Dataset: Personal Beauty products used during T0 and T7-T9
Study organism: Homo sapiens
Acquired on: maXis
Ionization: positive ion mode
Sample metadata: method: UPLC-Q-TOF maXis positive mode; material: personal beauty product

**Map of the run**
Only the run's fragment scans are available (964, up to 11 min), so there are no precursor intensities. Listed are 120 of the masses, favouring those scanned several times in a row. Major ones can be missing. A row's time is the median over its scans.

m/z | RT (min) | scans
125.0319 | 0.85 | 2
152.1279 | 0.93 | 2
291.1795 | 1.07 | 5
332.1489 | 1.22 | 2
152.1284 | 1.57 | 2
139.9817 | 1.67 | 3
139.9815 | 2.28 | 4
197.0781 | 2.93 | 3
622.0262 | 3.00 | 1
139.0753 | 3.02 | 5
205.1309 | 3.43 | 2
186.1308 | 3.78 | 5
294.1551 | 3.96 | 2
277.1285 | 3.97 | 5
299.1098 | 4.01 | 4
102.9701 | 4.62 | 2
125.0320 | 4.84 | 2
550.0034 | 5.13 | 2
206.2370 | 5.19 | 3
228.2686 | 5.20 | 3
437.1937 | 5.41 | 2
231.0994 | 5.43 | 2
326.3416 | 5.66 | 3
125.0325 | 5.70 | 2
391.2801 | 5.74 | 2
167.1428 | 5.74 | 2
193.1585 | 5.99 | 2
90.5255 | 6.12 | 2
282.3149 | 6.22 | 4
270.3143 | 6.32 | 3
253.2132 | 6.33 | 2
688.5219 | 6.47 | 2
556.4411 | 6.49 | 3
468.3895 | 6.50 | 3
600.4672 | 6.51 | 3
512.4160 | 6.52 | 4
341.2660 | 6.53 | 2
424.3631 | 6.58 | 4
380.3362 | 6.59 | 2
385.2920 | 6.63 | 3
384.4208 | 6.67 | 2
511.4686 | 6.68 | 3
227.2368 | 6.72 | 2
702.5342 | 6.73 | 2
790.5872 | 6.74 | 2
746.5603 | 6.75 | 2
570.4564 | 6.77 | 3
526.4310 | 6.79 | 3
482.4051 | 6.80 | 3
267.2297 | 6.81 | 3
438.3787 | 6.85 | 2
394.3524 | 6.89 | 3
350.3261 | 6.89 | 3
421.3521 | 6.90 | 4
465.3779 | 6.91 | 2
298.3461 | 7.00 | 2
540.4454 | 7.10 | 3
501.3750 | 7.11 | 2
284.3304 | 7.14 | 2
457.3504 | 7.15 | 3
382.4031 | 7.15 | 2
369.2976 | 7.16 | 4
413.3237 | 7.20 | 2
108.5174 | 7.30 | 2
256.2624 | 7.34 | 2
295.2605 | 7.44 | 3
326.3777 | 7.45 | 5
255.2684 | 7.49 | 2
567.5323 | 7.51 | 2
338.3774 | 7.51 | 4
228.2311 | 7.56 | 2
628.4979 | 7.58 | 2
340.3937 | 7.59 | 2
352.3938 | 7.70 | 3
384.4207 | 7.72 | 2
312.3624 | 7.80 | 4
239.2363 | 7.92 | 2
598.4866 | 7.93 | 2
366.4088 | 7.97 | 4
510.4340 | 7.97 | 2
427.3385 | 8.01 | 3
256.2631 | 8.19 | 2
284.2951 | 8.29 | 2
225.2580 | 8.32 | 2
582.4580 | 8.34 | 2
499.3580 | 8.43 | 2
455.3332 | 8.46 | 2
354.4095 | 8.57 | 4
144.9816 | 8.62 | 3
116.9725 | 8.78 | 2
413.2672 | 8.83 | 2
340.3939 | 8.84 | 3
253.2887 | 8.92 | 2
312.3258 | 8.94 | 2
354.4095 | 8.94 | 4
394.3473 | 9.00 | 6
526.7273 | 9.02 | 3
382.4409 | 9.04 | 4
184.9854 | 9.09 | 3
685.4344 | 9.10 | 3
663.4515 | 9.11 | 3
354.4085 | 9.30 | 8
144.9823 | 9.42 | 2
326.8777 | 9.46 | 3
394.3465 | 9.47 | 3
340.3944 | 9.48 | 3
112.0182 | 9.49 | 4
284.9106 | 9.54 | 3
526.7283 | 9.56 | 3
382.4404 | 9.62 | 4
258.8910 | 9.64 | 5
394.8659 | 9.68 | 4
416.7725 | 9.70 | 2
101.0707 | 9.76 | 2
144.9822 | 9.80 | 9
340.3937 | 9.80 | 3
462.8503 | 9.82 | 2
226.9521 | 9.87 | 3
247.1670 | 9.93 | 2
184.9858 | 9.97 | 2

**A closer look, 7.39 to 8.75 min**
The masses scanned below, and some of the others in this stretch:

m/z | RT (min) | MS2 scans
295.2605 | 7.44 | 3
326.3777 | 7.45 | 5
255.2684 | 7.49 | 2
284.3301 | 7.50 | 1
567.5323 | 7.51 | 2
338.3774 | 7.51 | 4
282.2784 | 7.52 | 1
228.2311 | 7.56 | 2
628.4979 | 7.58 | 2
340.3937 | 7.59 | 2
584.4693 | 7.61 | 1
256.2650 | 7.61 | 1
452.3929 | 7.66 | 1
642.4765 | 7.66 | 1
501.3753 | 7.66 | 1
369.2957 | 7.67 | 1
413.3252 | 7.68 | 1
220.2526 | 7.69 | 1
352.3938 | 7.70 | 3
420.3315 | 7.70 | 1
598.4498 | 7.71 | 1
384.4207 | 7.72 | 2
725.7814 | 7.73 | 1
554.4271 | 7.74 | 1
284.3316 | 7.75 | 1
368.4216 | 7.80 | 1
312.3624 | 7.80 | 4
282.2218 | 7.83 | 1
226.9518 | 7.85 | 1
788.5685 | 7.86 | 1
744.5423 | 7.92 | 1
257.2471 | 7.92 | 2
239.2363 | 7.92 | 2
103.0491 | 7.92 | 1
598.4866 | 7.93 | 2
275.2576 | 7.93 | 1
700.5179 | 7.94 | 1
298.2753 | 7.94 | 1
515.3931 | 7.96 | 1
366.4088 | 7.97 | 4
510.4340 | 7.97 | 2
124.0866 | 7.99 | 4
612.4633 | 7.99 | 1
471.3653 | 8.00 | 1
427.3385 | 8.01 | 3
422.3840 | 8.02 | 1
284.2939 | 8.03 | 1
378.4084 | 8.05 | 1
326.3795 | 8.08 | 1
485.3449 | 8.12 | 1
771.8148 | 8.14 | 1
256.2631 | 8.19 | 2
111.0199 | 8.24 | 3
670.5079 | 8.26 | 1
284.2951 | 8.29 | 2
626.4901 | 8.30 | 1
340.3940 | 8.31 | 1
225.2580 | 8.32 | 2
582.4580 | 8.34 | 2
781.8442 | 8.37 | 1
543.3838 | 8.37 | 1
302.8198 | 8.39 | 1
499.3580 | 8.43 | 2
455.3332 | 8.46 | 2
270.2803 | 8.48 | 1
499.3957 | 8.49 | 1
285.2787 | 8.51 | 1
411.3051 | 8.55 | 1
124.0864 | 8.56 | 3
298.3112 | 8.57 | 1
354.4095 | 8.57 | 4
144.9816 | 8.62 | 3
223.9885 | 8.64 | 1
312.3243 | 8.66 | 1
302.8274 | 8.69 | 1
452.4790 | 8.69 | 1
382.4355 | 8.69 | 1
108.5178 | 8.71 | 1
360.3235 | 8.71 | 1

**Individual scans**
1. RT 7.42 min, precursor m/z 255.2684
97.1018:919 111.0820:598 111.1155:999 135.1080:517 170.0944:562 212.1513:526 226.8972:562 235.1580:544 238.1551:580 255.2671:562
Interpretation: Ion formula probably C17H35O+. Some main peaks are unassigned, so the spectrum may be mixed.

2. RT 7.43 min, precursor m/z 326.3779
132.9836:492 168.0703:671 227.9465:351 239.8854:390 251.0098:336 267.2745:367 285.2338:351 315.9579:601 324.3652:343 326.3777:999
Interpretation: Ion formula probably C22H48N+. Some main peaks are unassigned, so the spectrum may be mixed.

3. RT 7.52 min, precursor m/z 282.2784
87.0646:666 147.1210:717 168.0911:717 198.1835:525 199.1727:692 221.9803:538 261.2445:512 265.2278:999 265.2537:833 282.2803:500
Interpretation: The ion is C18H36NO+. This scan alone may not settle the call. Some main peaks are unassigned, so the spectrum may be mixed.

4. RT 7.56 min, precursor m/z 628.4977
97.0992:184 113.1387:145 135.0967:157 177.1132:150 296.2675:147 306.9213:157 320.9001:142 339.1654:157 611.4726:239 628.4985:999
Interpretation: Ion formula probably C32H70NO10+. Some main peaks are unassigned, so the spectrum may be mixed.

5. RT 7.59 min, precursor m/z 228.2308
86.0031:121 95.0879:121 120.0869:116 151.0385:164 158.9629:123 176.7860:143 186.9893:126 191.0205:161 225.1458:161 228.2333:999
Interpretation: Ion formula probably C14H30NO+. This scan alone may not settle the call.

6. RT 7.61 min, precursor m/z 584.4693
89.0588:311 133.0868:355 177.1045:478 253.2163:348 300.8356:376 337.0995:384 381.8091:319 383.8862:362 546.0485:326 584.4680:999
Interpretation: Ion formula probably C30H66NO9+. This scan alone may not settle the call. Some main peaks are unassigned, so the spectrum may be mixed.

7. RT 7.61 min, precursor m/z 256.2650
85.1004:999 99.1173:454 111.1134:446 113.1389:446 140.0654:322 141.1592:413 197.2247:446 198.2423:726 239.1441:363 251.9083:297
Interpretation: The ion is C16H34NO+. This scan alone may not settle the call. Some main peaks are unassigned, so the spectrum may be mixed.

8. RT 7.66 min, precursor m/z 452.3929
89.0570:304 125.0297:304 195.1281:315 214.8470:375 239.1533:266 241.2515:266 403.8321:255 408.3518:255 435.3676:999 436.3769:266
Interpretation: The ion is C24H54NO6+. This scan alone may not settle the call. Some main peaks are unassigned, so the spectrum may be mixed.

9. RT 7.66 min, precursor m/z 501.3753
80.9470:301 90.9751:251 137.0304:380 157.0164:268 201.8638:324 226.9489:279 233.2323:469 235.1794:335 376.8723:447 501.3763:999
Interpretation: The ion is C26H54NaO7+. This ion alone may not settle the call. Some main peaks are unassigned, so the spectrum may be mixed.

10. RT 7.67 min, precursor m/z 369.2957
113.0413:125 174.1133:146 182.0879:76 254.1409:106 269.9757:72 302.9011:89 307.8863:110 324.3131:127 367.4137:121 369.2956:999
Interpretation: The ion is C20H42NaO4+. This ion alone may not settle the call.

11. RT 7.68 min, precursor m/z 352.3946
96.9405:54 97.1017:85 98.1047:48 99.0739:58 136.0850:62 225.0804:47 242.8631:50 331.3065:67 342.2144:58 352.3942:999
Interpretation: No annotation.

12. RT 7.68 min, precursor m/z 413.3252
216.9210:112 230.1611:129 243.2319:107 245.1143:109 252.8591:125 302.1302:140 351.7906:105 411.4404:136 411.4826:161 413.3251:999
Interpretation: The ion is C22H46NaO5+. This ion alone may not settle the call.

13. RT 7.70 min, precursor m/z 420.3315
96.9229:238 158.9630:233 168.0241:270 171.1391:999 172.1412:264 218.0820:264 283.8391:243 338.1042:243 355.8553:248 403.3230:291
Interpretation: Ion formula probably C22H46NO6+. This scan alone may not settle the call. Some main peaks are unassigned, so the spectrum may be mixed.

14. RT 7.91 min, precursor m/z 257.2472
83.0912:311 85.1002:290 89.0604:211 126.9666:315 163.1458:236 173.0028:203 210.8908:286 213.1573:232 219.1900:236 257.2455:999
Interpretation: Ion formula probably C16H33O2+.

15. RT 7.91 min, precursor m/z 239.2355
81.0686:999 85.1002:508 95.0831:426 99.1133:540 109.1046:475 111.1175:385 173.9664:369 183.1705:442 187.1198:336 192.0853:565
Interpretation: The ion is C16H31O+. This scan alone may not settle the call. Some main peaks are unassigned, so the spectrum may be mixed.

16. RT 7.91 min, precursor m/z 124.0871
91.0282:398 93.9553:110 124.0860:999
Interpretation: Ion formula probably C6H10N3+. This scan alone may not settle the call.

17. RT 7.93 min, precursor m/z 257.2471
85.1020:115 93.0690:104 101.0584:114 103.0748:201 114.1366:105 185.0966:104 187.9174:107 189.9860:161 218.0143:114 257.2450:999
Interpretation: Ion formula probably C16H33O2+.

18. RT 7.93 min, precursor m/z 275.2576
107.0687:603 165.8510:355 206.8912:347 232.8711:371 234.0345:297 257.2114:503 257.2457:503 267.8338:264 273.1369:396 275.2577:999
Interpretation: Ion formula probably C16H35O3+. This scan alone may not settle the call. Some main peaks are unassigned, so the spectrum may be mixed.

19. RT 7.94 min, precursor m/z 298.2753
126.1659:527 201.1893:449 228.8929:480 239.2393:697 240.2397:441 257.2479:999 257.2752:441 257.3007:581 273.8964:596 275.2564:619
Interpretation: Ion formula probably C18H36NO2+. Some main peaks are unassigned, so the spectrum may be mixed.

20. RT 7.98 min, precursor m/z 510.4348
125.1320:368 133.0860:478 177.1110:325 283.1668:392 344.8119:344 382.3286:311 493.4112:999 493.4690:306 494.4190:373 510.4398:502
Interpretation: No annotation.

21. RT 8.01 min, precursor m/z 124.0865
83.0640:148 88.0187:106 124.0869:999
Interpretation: Ion formula probably C6H10N3+. This scan alone may not settle the call.

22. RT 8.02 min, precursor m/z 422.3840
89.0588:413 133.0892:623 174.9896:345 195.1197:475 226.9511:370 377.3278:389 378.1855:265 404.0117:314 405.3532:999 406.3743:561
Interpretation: Neutral losses: C2H7N to 377.3278.

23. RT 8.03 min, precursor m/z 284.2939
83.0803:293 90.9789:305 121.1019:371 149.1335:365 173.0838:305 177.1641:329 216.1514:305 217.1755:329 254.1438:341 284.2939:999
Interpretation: Ion formula probably C18H38NO+. This scan alone may not settle the call. Some main peaks are unassigned, so the spectrum may be mixed.

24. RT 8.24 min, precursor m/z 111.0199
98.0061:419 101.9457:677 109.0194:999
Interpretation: Ion formula probably C2H8O3P+. This scan alone may not settle the call. Some main peaks are unassigned, so the spectrum may be mixed.

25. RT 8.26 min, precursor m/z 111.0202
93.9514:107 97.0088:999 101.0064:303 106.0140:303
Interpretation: Ion formula probably C2H8O3P+. This scan alone may not settle the call.

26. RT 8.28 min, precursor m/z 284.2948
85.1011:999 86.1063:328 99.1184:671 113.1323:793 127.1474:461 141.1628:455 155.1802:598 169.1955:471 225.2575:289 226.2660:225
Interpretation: The ion is C18H38NO+. Estimated probability 0.99.
Peak assignments:
  225.2575 C16H33+ (loss of C2H5NO)
  169.1955 C12H25+
  155.1802 C11H23+
  141.1628 C10H21+
  127.1474 C9H19+
  113.1323 C8H17+
  85.1011 C6H13+

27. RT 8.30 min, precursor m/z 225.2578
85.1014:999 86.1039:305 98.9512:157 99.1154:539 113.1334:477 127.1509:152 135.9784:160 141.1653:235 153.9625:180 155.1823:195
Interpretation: Ion formula probably C16H33+. This scan alone may not settle the call. Some main peaks are unassigned, so the spectrum may be mixed.

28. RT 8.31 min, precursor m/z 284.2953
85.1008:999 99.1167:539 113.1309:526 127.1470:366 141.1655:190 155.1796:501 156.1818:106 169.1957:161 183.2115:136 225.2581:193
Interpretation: The ion is C18H38NO+. Estimated probability 0.99.
Peak assignments:
  225.2581 C16H33+ (loss of C2H5NO)
  183.2115 C13H27+
  169.1957 C12H25+
  155.1796 C11H23+
  127.1470 C9H19+
  113.1309 C8H17+
  99.1167 C7H15+
  85.1008 C6H13+

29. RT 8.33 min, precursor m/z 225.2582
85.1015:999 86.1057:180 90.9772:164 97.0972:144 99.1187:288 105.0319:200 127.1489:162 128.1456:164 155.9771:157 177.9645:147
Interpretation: Ion formula probably C16H33+. Some main peaks are unassigned, so the spectrum may be mixed.

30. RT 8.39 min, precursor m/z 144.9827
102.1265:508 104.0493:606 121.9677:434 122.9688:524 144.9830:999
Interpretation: Reads as inorganic or metal-containing ion. This scan alone may not settle the call. Estimated probability 0.66.

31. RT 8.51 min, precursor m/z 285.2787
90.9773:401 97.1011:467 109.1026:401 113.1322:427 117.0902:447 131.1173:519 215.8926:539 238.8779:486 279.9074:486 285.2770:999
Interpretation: Ion formula probably C18H37O2+. Some main peaks are unassigned, so the spectrum may be mixed.

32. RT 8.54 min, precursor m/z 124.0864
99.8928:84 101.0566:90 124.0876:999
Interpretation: Ion formula probably C6H10N3+. This scan alone may not settle the call.

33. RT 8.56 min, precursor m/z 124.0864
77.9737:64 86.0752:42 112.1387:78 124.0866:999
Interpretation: Ion formula probably C6H10N3+. This scan alone may not settle the call.

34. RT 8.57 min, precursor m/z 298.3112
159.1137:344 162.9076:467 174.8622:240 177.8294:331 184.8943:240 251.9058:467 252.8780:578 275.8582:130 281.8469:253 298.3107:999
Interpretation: Ion formula probably C19H40NO+. Some main peaks are unassigned, so the spectrum may be mixed.

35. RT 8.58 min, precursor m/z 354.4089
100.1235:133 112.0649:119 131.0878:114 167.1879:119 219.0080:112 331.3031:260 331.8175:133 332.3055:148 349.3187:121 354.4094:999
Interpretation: Ion formula probably C24H52N+.

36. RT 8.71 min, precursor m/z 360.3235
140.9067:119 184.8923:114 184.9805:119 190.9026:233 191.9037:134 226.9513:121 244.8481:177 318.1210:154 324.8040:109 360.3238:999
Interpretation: The ion is C22H43NNaO+. This ion alone may not settle the call. Some main peaks are unassigned, so the spectrum may be mixed.

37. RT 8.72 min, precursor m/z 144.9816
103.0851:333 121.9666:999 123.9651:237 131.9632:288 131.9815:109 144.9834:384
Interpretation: Reads as inorganic or metal-containing ion. This scan alone may not settle the call. Estimated probability 0.64.

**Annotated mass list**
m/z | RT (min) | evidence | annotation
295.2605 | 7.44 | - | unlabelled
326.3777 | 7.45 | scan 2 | tentatively C22H48N+ (the spectrum may be mixed)
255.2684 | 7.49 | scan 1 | tentatively C17H35O+ (the spectrum may be mixed)
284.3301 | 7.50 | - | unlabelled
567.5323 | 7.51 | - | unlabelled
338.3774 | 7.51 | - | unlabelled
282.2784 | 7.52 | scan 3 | probably C18H36NO+ (the spectrum may be mixed)
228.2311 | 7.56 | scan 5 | tentatively C14H30NO+
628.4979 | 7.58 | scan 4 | tentatively C32H70NO10+ (the spectrum may be mixed)
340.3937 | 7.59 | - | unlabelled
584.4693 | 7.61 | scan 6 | tentatively C30H66NO9+ (the spectrum may be mixed)
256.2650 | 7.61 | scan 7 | probably C16H34NO+ (the spectrum may be mixed)
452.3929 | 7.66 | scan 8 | probably C24H54NO6+ (the spectrum may be mixed)
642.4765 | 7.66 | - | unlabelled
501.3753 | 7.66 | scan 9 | probably C26H54NaO7+ (the spectrum may be mixed)
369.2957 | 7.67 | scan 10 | probably C20H42NaO4+
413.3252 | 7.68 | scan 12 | probably C22H46NaO5+
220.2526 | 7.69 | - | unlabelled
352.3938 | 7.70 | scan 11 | unlabelled
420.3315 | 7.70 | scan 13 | tentatively C22H46NO6+ (the spectrum may be mixed)
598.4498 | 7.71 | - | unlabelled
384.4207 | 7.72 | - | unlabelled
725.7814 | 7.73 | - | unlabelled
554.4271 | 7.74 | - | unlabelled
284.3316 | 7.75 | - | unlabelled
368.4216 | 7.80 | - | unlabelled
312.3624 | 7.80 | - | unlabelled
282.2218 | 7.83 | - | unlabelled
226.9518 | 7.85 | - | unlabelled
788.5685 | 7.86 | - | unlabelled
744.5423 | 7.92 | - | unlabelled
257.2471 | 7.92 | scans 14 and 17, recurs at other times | tentatively C16H33O2+ (perhaps background, or a peak's tail)
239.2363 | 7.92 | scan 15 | probably C16H31O+ (the spectrum may be mixed)
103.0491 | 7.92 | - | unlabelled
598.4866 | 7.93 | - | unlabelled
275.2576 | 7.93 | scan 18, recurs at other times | tentatively C16H35O3+ (the spectrum may be mixed) (perhaps background, or a peak's tail)
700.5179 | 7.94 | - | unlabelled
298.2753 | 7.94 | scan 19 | tentatively C18H36NO2+ (the spectrum may be mixed)
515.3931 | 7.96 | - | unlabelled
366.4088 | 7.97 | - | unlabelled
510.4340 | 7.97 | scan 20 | unlabelled
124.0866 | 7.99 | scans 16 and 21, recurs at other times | tentatively C6H10N3+ (perhaps background, or a peak's tail)
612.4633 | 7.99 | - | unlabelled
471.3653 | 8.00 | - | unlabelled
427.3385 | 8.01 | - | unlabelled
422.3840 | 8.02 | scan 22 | unlabelled
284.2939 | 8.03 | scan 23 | tentatively C18H38NO+ (the spectrum may be mixed)
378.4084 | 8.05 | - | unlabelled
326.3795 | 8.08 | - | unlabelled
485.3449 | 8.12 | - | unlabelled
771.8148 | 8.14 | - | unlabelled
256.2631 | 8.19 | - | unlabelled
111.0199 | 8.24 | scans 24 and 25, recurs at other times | tentatively C2H8O3P+ (the spectrum may be mixed) (perhaps background, or a peak's tail)
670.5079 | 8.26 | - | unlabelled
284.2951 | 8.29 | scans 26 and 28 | C18H38NO+
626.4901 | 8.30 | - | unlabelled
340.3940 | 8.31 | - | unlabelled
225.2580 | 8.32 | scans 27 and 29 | tentatively C16H33+ (the spectrum may be mixed)
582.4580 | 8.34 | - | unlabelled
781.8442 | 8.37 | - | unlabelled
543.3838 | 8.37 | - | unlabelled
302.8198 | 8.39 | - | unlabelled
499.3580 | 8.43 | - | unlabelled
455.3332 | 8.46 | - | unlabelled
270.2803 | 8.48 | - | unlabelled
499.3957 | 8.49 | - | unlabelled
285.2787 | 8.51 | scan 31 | tentatively C18H37O2+ (the spectrum may be mixed)
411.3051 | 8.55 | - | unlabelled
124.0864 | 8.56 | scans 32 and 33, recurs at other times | tentatively C6H10N3+ (perhaps background, or a peak's tail)
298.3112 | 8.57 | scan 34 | tentatively C19H40NO+ (the spectrum may be mixed)
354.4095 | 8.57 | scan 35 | tentatively C24H52N+
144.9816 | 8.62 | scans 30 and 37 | probably an inorganic or metal-containing ion
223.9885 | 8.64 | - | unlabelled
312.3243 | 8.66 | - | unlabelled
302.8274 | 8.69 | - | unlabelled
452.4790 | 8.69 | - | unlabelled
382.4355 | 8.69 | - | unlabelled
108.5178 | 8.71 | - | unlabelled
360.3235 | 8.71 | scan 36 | probably C22H43NNaO+ (the spectrum may be mixed)